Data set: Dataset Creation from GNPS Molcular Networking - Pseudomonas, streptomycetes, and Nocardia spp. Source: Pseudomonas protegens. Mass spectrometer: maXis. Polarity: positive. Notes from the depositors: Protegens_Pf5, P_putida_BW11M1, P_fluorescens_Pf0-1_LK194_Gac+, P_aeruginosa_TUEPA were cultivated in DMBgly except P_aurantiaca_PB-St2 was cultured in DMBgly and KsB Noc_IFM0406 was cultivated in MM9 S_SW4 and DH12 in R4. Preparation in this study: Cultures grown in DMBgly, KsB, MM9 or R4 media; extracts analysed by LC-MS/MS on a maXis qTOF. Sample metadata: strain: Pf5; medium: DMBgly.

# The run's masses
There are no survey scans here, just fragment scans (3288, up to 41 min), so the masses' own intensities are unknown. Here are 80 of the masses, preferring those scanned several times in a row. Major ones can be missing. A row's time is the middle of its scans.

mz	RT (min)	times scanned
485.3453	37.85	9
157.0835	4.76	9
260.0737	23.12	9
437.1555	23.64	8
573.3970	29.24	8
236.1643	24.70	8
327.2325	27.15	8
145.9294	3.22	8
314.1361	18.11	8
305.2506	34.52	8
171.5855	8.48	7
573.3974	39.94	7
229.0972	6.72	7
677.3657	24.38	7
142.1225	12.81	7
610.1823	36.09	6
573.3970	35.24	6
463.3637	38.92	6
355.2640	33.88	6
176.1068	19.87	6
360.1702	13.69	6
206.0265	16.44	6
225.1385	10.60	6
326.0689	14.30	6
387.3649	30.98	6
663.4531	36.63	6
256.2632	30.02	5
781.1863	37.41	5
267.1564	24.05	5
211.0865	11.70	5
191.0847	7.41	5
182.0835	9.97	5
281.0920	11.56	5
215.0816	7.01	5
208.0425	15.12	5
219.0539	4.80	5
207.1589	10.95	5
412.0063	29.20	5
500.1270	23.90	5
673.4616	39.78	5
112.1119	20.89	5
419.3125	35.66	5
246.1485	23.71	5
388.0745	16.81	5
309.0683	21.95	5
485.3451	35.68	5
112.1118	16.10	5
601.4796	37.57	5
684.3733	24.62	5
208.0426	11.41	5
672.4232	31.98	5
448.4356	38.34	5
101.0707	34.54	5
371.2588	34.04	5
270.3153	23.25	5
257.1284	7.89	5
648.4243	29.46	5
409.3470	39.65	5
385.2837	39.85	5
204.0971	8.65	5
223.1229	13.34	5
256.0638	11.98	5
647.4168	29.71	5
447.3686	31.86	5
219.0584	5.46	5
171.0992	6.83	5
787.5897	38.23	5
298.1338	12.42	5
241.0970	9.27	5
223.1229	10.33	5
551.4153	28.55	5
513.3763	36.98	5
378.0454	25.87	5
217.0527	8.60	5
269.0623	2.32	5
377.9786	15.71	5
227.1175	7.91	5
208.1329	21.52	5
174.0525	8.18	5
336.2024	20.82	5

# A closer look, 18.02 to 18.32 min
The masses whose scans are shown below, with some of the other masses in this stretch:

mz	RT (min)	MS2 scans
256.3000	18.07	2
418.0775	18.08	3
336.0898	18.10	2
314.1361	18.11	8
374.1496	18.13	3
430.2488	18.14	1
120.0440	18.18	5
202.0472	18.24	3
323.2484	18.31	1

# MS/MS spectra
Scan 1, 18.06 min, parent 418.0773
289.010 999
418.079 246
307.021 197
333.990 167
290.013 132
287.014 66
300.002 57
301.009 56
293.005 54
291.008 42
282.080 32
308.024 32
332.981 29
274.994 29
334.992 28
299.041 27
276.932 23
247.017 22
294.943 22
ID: Reads as iron adduct ion (FeC15H24NO9+).

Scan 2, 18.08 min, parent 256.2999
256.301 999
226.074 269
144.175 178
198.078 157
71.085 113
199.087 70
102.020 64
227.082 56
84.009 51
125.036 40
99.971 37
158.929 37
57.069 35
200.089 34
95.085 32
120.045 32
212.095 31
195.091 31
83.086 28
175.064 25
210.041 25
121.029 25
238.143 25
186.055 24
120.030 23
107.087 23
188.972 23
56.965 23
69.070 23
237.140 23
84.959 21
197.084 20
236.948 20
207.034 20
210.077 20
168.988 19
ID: Best ion formula, uncertain: C17H38N+.

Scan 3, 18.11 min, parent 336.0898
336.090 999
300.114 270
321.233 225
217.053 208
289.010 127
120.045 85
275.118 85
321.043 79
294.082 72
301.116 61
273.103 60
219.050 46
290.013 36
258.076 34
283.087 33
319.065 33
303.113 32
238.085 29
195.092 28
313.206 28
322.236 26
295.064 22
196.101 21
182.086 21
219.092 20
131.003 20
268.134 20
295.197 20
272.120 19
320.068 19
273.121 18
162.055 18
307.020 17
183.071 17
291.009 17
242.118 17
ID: Best ion formula, uncertain: C19H15ClN3O+.

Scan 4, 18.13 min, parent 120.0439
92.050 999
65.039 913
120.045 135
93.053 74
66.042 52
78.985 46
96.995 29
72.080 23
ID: [M+H-H2O]+ of C7H7NO2; probably 2-Aminobenzoic acid, Nc1ccccc1C(=O)O or a near isomer.
Chance of each structure for C7H7NO2 [M+H-H2O]+: 2-Aminobenzoic acid, Nc1ccccc1C(=O)O 0.47 | none of these 0.53
Peak formulas, by exact mass: 120.045 C7H6NO+ (precursor) | 92.050 C6H6N+ | 65.039 C5H5+

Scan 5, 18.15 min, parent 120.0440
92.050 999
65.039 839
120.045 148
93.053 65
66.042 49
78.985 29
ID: Ion formula C7H6NO+; adduct and structure open.
Peak formulas, by exact mass: 120.045 C7H6NO+ (precursor) | 92.050 C6H6N+ | 65.039 C5H5+

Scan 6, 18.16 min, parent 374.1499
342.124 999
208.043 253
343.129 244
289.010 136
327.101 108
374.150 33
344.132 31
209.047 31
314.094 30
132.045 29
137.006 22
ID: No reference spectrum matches. Tentative formulas, best first: C19H21FN3O4+, score 0.14. Mass differences fit CH4O to 342.124.

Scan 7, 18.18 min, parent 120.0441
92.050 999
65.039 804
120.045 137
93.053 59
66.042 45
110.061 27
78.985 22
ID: Ion formula C7H6NO+; adduct and structure open.
Peak formulas, by exact mass: 120.045 C7H6NO+ (precursor) | 92.050 C6H6N+ | 65.039 C5H5+

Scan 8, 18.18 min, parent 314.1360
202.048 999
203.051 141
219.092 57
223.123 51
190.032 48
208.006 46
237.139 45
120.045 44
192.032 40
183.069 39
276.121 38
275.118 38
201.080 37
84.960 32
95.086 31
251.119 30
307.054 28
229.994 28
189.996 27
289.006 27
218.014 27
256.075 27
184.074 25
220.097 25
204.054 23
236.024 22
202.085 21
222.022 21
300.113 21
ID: Best ion formula, uncertain: C16H21NNaO4+.
Peak formulas, by exact mass: 202.048 C9H9NNaO3+ | 120.045 C7H6NO+

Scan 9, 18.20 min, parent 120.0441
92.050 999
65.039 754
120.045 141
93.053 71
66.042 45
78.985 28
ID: Ion formula C7H6NO+; adduct and structure open.
Peak formulas, by exact mass: 120.045 C7H6NO+ (precursor) | 92.050 C6H6N+ | 65.039 C5H5+

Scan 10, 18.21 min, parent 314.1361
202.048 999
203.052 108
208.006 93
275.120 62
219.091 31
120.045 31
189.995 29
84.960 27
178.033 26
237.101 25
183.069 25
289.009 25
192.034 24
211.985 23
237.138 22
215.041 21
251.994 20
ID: Best ion formula, uncertain: C16H21NNaO4+.
Peak formulas, by exact mass: 202.048 C9H9NNaO3+

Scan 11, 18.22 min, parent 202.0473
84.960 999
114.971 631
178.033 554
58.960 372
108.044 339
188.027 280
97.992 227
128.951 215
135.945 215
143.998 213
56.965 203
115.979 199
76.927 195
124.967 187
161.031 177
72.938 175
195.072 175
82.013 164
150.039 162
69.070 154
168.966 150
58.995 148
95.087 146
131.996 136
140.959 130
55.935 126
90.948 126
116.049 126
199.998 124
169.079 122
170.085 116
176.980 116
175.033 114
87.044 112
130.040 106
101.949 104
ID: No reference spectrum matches. No formula scored well. Mass differences fit C3H2O3 to 116.049. Fragments with one fitting formula: 130.040 C7H4N3+, 108.044 C6H6NO+, 87.044 C4H7O2+.

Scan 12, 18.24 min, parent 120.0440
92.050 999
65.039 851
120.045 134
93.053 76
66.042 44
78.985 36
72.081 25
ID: [M+H-H2O]+ of C7H7NO2; probably 2-Aminobenzoic acid, Nc1ccccc1C(=O)O or a near isomer.
Chance of each structure for C7H7NO2 [M+H-H2O]+: 2-Aminobenzoic acid, Nc1ccccc1C(=O)O 0.47 | none of these 0.53
Peak formulas, by exact mass: 120.045 C7H6NO+ (precursor) | 92.050 C6H6N+ | 65.039 C5H5+

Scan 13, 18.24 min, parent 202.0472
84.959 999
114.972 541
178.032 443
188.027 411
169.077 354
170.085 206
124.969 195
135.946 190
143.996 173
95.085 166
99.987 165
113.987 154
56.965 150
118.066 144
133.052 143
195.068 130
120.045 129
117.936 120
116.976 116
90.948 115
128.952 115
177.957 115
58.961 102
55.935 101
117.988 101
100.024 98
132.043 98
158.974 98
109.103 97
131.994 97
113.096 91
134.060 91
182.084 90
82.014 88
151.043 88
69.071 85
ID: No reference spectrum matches. No formula scored well. Fragments with one fitting formula: 118.066 C8H8N+.

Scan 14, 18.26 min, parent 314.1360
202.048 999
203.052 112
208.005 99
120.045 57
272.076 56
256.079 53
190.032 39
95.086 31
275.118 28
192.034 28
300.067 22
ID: Best ion formula, uncertain: C16H21NNaO4+.
Peak formulas, by exact mass: 202.048 C9H9NNaO3+ | 120.045 C7H6NO+

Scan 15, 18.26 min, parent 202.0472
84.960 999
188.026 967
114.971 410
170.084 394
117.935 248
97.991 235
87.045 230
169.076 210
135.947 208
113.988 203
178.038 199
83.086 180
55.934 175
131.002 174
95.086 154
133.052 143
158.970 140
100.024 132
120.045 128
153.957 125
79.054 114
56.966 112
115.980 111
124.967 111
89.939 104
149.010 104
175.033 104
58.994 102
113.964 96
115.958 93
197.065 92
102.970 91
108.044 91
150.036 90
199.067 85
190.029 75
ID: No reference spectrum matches. No formula scored well. Fragments with one fitting formula: 108.044 C6H6NO+, 79.054 C6H7+.

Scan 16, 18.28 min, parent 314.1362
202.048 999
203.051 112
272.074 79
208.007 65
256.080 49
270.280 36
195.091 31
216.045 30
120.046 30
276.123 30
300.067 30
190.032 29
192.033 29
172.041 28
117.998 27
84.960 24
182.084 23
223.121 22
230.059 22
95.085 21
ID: Best ion formula, uncertain: C16H21NNaO4+.
Peak formulas, by exact mass: 202.048 C9H9NNaO3+

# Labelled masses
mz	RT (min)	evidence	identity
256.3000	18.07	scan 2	tentatively C17H38N+
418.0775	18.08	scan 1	probably an iron adduct ion
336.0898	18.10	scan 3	tentatively C19H15ClN3O+
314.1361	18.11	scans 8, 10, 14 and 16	tentatively C16H21NNaO4+
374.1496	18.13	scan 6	not assigned
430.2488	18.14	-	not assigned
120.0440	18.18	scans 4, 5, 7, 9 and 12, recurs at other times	likely 2-Aminobenzoic acid or an isomer, C7H7NO2 [M+H-H2O]+ (perhaps background, or a peak's tail)
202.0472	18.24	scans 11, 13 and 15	not assigned
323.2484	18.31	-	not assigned